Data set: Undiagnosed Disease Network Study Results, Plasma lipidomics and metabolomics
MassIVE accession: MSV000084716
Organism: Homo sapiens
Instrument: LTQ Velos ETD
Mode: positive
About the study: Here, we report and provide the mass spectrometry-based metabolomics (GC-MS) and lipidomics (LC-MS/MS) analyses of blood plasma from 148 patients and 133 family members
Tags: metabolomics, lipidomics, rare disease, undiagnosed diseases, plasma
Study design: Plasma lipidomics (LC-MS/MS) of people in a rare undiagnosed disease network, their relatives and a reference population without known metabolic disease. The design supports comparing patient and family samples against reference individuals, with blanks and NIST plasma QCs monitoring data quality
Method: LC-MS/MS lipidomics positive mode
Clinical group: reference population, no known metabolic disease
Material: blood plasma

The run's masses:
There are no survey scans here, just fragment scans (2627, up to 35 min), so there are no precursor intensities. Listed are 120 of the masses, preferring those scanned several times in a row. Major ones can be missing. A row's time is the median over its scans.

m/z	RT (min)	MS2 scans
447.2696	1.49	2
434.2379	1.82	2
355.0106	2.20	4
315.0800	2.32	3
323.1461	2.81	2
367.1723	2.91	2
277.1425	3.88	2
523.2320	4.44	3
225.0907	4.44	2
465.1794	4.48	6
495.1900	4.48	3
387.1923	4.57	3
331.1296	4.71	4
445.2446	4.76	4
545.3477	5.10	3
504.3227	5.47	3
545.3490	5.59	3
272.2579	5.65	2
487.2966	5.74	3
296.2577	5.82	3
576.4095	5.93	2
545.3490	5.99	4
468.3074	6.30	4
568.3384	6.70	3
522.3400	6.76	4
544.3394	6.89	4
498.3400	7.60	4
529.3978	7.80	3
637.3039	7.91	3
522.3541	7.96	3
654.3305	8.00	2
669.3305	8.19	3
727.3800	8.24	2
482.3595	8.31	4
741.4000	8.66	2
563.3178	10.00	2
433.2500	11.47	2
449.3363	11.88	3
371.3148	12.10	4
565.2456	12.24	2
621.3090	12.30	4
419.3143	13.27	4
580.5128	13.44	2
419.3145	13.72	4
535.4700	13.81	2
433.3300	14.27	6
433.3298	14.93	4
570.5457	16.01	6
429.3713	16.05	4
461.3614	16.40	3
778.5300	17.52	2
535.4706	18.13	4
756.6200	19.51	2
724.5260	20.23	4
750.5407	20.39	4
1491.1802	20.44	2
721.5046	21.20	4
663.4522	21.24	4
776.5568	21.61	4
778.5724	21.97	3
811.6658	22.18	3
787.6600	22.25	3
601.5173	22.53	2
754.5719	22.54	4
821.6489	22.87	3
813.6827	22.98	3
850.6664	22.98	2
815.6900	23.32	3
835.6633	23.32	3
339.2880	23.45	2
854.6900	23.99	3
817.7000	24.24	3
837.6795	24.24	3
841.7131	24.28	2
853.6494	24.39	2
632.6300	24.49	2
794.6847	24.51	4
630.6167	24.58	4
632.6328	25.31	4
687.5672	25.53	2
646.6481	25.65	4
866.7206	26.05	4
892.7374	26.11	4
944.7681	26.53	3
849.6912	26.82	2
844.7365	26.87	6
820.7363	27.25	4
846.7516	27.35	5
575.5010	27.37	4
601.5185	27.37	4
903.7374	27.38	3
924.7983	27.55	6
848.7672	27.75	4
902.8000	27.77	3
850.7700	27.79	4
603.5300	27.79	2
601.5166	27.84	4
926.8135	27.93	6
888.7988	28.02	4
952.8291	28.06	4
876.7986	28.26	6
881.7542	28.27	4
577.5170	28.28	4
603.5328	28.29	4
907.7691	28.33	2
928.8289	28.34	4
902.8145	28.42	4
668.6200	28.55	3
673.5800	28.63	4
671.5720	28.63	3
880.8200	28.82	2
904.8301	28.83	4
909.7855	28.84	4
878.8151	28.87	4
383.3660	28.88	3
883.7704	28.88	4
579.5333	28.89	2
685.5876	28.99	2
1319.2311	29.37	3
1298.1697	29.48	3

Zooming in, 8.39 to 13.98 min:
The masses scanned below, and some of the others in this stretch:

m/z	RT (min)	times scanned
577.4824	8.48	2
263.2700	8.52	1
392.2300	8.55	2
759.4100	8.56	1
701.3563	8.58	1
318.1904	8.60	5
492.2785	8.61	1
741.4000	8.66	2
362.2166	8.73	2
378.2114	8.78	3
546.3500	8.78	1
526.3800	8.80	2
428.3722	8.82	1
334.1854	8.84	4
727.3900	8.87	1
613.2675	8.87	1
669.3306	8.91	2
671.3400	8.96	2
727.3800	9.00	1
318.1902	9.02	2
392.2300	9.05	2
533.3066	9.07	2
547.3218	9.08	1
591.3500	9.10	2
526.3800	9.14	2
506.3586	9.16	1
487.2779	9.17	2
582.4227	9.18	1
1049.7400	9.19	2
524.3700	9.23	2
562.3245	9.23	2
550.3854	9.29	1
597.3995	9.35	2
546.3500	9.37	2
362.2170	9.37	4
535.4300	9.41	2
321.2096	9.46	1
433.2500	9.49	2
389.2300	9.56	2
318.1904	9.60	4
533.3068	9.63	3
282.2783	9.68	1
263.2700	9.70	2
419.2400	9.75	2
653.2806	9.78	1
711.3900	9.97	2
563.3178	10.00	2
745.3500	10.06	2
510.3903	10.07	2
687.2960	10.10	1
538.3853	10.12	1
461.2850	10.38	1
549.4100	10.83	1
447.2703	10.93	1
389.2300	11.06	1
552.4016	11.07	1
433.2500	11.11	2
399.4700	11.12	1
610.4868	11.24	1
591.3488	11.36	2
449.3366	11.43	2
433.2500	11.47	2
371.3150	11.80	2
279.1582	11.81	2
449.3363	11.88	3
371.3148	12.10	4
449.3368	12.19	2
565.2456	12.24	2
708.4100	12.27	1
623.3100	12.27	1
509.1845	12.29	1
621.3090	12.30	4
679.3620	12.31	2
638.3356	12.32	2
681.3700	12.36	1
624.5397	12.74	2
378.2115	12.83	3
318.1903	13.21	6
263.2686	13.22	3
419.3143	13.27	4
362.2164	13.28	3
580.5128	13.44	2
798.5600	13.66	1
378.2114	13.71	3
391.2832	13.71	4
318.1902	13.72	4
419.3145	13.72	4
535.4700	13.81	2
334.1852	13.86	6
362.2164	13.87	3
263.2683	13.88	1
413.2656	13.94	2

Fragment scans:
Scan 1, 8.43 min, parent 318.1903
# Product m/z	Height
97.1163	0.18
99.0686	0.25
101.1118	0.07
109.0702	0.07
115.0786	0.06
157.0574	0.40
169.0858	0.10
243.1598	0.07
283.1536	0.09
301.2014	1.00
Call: Tentative composition C15H28NO6+. This scan alone may not settle the call. Much of the strong signal is not assigned to this ion.

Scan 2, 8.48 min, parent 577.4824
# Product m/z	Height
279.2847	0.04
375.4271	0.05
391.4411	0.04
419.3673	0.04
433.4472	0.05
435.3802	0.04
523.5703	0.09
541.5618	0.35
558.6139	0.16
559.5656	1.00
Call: Ion formula C36H65O5+; adduct and structure open. This scan alone may not settle the call. Much of the strong signal is not assigned to this ion.

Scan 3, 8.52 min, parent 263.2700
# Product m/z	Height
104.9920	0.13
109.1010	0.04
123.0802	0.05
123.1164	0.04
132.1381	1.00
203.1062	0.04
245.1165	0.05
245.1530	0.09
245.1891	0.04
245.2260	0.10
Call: Tentative composition C14H35N2O2+. Confidence 0.74.
Assigned peaks:
132.1381 C7H18NO+
109.1010 C8H13+

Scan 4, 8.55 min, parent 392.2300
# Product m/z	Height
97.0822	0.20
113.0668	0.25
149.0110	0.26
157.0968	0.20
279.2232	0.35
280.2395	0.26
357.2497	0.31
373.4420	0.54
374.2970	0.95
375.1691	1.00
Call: Fragments with one fitting formula: 157.0968 C7H13N2O2+.

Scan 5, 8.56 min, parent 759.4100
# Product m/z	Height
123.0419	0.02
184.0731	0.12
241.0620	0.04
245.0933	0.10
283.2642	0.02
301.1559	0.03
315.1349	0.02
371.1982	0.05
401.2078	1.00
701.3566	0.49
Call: Best formula C44H51FN8O3 as [M+H]+; not identified further.
Assigned peaks:
701.3566 C42H46FN6O3+
245.0933 C11H10FN6+
241.0620 C11H6FN6+

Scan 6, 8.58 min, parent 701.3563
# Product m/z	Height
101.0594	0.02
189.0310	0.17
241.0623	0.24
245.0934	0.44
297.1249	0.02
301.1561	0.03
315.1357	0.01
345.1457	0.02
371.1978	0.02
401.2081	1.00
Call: Tentative composition C35H59O10P2+. Confidence 0.75.
Assigned peaks:
401.2081 C20H34O6P+
245.0934 C11H18O4P+
241.0623 C11H14O4P+
189.0310 C7H10O4P+

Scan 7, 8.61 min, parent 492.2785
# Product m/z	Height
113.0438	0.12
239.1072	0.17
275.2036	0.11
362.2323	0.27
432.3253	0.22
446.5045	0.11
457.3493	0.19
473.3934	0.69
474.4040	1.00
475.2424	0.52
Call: Tentative composition C23H42NO10+. This scan alone may not settle the call.

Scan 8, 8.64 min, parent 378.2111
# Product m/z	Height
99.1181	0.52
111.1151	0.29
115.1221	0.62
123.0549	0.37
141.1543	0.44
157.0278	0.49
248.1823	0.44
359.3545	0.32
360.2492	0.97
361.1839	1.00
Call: Tentative composition C17H32NO8+. This scan alone may not settle the call.

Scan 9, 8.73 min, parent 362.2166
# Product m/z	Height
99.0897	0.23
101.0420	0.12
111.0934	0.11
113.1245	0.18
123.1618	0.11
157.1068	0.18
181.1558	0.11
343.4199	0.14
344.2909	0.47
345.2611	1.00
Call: Ion formula C17H32NO7+; adduct and structure open. This scan alone may not settle the call. Much of the strong signal is not assigned to this ion.

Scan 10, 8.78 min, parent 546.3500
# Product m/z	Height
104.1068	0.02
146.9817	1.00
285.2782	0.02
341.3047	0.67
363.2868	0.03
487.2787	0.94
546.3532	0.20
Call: Probably LPC 18:0, C26H54NO7P, as [M+Na]+. Confidence 0.74.
Assigned peaks:
546.3532 C26H54NNaO7P+ precursor
487.2787 C23H45NaO7P+
341.3047 C21H41O3+
146.9817 C2H5NaO4P+

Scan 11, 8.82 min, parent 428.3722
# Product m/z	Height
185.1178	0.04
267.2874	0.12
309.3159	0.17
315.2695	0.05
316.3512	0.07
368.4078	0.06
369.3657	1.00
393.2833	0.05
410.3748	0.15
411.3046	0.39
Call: Tentative composition C25H50NO4+. Much of the strong signal is not assigned to this ion.

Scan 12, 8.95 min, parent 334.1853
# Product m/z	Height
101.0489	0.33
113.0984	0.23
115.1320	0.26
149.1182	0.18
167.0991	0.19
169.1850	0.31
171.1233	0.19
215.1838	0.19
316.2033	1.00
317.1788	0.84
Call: Fragments with one fitting formula: 171.1233 C7H15N4O+.

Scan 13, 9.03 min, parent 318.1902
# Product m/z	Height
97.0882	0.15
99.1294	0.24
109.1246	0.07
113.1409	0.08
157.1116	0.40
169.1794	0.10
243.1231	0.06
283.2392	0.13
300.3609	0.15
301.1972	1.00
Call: Ion formula C15H28NO6+; adduct and structure open. This scan alone may not settle the call. Much of the strong signal is not assigned to this ion.

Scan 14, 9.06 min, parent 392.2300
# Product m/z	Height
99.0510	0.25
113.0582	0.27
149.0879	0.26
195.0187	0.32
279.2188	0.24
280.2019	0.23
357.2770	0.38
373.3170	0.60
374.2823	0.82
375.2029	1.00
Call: Mass differences fit NH3 to 375.2029.

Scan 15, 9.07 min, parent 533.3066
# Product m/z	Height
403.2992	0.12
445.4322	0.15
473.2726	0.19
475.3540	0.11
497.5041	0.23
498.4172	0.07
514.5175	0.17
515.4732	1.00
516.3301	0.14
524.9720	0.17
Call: Tentative composition C30H45O8+. This scan alone may not settle the call. Much of the strong signal is not assigned to this ion.

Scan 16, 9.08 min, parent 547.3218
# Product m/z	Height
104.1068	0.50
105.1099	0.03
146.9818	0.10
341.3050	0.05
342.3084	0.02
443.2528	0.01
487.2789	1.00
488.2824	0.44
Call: Formula candidates: C26H47N2O10+, score 0.16. Fragments with one fitting formula: 104.1068 C5H14NO+. Often a marker: 104.1068 (choline); isomers are possible.

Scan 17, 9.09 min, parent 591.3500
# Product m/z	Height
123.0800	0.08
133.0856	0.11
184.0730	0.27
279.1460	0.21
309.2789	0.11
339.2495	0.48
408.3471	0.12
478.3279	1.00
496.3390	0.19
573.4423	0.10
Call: Fragments with one fitting formula: 133.0856 C6H13O3+.

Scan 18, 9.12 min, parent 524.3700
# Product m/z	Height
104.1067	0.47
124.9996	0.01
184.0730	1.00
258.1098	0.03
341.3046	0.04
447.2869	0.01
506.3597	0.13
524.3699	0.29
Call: lysophosphatidylcholine; LPC 18:0; C26H54NO7P; [M+H]+. Branching and the place of the chain on the backbone are not determined.
Assigned peaks:
524.3699 C26H55NO7P+ precursor
506.3597 C26H53NO6P+
184.0730 C5H15NO4P+
104.1067 C5H14NO+

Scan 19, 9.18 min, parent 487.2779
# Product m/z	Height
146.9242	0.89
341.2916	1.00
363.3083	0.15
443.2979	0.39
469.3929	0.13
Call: Tentative composition C23H45NaO7P+. This scan alone may not settle the call.

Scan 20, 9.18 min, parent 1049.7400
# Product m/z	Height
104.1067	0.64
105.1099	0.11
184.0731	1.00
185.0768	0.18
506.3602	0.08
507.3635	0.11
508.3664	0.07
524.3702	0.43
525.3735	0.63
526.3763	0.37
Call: Tentative composition C52H109N2O14P2+. What was isolated is the M+2 isotope of that ion. Confidence 0.61.

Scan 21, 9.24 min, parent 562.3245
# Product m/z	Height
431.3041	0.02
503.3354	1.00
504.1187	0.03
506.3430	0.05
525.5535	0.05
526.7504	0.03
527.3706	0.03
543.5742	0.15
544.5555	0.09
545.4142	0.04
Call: Elutes with scan 18, and together they fit one molecule, C26H54NO7P, as [M+H]+ there and [M+K]+ here. That would make the ion C26H54KNO7P+.

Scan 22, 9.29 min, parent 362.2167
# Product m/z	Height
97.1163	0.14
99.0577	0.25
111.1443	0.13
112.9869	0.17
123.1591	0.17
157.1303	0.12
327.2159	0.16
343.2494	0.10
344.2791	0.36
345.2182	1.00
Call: Ion formula C17H32NO7+; adduct and structure open. This scan alone may not settle the call. Much of the strong signal is not assigned to this ion.

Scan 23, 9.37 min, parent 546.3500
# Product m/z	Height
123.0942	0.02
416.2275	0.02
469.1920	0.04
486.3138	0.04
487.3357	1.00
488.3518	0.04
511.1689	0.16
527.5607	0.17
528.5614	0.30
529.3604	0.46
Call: Ion formula C26H54NNaO7P+; adduct and structure open. This scan alone may not settle the call.

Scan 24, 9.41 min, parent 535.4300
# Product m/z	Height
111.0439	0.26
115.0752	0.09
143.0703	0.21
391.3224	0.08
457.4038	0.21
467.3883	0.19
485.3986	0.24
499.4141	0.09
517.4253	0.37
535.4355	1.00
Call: Fragments with one fitting formula: 143.0703 C7H11O3+, 115.0752 C6H11O2+, 111.0439 C6H7O2+.

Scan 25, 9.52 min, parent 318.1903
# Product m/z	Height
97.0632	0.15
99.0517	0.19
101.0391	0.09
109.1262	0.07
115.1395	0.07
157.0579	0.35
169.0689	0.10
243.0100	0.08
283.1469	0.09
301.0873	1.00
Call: Ion formula C15H28NO6+; adduct and structure open. This scan alone may not settle the call. Much of the strong signal is not assigned to this ion.

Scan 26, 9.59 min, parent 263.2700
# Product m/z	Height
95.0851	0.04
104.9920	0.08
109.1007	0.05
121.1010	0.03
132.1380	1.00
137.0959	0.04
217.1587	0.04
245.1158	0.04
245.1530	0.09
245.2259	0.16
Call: Tentative composition C14H35N2O2+. Confidence 0.74.
Assigned peaks:
132.1380 C7H18NO+
109.1007 C8H13+

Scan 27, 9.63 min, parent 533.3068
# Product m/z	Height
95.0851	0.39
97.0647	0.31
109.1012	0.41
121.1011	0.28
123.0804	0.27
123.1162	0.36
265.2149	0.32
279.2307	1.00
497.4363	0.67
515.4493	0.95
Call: Tentative composition C30H45O8+. This scan alone may not settle the call. Confidence 0.67.
Assigned peaks:
279.2307 C18H31O2+
265.2149 C17H29O2+
123.1162 C9H15+
123.0804 C8H11O+
121.1011 C9H13+
109.1012 C8H13+
97.0647 C6H9O+
95.0851 C7H11+

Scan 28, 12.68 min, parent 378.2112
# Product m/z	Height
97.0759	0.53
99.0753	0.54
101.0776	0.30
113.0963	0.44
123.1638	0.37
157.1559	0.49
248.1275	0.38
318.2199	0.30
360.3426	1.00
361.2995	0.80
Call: Tentative composition C17H32NO8+. This scan alone may not settle the call. Much of the strong signal is not assigned to this ion.

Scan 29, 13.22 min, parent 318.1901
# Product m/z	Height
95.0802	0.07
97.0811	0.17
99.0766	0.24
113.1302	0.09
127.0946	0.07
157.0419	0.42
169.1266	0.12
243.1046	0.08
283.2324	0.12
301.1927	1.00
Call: Tentative composition C15H28NO6+. This scan alone may not settle the call. Much of the strong signal is not assigned to this ion.

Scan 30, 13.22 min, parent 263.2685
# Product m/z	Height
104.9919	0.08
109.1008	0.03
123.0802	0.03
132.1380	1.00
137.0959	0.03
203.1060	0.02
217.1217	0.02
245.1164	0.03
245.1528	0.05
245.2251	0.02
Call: Tentative composition C14H35N2O2+. Confidence 0.74.
Assigned peaks:
132.1380 C7H18NO+

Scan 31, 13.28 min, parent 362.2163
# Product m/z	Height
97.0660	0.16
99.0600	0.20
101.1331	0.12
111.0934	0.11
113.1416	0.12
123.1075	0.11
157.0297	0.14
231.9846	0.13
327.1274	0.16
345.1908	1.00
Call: Ion formula C17H32NO7+; adduct and structure open. This scan alone may not settle the call.

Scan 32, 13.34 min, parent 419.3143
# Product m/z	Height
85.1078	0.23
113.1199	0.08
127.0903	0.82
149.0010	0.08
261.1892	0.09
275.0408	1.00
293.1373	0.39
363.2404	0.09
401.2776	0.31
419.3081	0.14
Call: Tentative composition C26H43O4+. Much of the strong signal is not assigned to this ion.

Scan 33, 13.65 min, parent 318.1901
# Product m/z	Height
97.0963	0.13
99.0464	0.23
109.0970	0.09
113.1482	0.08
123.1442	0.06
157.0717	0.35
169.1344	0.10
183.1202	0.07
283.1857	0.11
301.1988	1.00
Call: Ion formula C15H28NO6+; adduct and structure open. This scan alone may not settle the call. Much of the strong signal is not assigned to this ion.

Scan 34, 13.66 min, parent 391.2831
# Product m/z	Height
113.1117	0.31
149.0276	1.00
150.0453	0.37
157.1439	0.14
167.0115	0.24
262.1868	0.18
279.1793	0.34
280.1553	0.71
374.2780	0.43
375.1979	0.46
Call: Tentative composition C24H39O4+. Much of the strong signal is not assigned to this ion.

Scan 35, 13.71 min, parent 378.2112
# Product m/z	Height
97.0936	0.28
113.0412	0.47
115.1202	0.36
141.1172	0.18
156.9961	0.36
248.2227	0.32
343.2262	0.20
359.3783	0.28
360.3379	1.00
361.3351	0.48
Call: Tentative composition C17H32NO8+. This scan alone may not settle the call. Much of the strong signal is not assigned to this ion.

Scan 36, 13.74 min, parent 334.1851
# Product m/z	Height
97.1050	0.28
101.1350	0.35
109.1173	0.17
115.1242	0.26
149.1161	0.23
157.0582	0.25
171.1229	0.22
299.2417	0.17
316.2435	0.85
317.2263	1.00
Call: Ion formula C15H28NO7+; adduct and structure open. This scan alone may not settle the call. Much of the strong signal is not assigned to this ion.

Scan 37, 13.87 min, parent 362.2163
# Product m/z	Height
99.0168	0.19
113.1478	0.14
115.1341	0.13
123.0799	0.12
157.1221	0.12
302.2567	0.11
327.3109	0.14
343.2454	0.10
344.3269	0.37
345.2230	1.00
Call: Ion formula C17H32NO7+; adduct and structure open. This scan alone may not settle the call. Much of the strong signal is not assigned to this ion.

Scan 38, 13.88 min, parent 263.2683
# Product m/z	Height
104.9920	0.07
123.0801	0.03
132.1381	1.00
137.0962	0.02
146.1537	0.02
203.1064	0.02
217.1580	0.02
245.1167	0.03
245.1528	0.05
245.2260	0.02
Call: Tentative composition C14H35N2O2+. Confidence 0.74.
Assigned peaks:
132.1381 C7H18NO+

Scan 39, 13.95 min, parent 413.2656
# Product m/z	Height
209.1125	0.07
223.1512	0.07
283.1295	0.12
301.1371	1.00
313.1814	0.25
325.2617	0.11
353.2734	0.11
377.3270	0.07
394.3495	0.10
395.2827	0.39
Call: Tentative composition C24H38NaO4+.

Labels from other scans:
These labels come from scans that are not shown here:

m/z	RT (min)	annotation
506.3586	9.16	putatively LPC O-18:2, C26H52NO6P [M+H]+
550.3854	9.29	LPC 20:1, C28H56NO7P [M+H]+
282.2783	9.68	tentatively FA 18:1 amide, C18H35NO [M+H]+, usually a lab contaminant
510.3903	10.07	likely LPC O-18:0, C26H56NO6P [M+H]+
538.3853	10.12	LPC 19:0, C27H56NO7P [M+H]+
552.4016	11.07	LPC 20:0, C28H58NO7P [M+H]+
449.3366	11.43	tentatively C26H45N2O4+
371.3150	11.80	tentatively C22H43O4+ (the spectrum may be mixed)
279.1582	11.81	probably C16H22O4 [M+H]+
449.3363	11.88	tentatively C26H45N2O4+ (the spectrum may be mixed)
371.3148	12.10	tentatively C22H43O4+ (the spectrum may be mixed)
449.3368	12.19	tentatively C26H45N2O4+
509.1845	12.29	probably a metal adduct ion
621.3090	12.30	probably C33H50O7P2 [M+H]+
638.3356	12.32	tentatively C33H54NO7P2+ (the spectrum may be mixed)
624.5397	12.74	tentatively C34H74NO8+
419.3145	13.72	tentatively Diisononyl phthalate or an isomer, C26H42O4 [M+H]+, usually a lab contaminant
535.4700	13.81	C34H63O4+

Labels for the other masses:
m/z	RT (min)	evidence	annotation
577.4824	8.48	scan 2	probably C36H65O5+ (the spectrum may be mixed)
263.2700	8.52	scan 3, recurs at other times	tentatively C14H35N2O2+ (perhaps background, or a peak's tail)
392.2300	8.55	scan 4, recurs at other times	not assigned (perhaps background, or a peak's tail)
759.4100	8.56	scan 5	probably C44H51FN8O3 [M+H]+
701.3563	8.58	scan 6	tentatively C35H59O10P2+
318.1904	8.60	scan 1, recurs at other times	tentatively C15H28NO6+ (the spectrum may be mixed) (perhaps background, or a peak's tail)
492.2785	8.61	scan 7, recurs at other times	tentatively C23H42NO10+ (perhaps background, or a peak's tail)
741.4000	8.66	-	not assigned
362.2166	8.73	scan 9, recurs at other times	probably C17H32NO7+ (the spectrum may be mixed) (perhaps background, or a peak's tail)
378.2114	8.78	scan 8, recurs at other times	tentatively C17H32NO8+ (perhaps background, or a peak's tail)
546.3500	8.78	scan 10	likely LPC 18:0, C26H54NO7P [M+Na]+
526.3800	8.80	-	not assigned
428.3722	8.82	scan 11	tentatively C25H50NO4+ (the spectrum may be mixed)
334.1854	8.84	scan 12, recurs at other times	not assigned (perhaps background, or a peak's tail)
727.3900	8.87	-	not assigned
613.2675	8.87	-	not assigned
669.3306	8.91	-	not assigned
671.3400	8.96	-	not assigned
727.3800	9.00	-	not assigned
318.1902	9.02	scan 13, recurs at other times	probably C15H28NO6+ (the spectrum may be mixed) (perhaps background, or a peak's tail)
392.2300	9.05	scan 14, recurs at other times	not assigned (perhaps background, or a peak's tail)
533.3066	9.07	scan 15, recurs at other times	tentatively C30H45O8+ (the spectrum may be mixed) (perhaps background, or a peak's tail)
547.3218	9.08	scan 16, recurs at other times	not assigned (perhaps background, or a peak's tail)
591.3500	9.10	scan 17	not assigned
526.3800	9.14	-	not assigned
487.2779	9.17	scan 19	tentatively C23H45NaO7P+
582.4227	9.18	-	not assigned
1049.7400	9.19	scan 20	perhaps an isotope peak of C52H109N2O14P2+
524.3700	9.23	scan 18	LPC 18:0, C26H54NO7P [M+H]+
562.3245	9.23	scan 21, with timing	probably [M+K]+ of the molecule that gives 524.3700 (LPC 18:0)
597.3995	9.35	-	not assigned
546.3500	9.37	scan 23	probably C26H54NNaO7P+
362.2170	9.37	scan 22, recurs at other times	probably C17H32NO7+ (the spectrum may be mixed) (perhaps background, or a peak's tail)
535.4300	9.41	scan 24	not assigned
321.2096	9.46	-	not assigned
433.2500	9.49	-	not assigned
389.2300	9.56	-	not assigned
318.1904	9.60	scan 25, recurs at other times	probably C15H28NO6+ (the spectrum may be mixed) (perhaps background, or a peak's tail)
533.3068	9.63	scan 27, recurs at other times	tentatively C30H45O8+ (perhaps background, or a peak's tail)
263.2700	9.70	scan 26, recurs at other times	tentatively C14H35N2O2+ (perhaps background, or a peak's tail)
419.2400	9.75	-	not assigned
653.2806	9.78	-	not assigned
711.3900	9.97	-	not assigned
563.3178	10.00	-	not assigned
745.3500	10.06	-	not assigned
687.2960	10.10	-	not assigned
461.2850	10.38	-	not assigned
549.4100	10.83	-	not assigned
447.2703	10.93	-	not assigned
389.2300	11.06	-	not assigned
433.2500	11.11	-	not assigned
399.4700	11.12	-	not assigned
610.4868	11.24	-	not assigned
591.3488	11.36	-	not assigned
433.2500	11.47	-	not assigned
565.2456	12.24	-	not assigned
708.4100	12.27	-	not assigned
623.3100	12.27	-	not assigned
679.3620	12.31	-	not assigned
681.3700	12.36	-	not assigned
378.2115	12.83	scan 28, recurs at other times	tentatively C17H32NO8+ (the spectrum may be mixed) (perhaps background, or a peak's tail)
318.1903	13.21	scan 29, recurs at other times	tentatively C15H28NO6+ (the spectrum may be mixed) (perhaps background, or a peak's tail)
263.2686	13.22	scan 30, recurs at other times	tentatively C14H35N2O2+ (perhaps background, or a peak's tail)
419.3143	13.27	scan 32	tentatively C26H43O4+ (the spectrum may be mixed)
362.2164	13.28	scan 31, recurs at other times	probably C17H32NO7+ (perhaps background, or a peak's tail)
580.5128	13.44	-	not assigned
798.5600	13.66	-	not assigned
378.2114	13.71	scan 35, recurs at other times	tentatively C17H32NO8+ (the spectrum may be mixed) (perhaps background, or a peak's tail)
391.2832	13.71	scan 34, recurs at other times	tentatively C24H39O4+ (the spectrum may be mixed) (perhaps background, or a peak's tail)
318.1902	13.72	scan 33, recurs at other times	probably C15H28NO6+ (the spectrum may be mixed) (perhaps background, or a peak's tail)
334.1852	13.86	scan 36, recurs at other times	probably C15H28NO7+ (the spectrum may be mixed) (perhaps background, or a peak's tail)
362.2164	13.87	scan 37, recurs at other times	probably C17H32NO7+ (the spectrum may be mixed) (perhaps background, or a peak's tail)
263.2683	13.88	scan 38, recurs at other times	tentatively C14H35N2O2+ (perhaps background, or a peak's tail)
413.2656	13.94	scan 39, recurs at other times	tentatively C24H38NaO4+ (perhaps background, or a peak's tail)

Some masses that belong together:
- At 9.23 min, 2 masses probably come from one molecule, LPC 18:0 (C26H54NO7P): 524.3700 [M+H]+ and 562.3245 [M+K]+.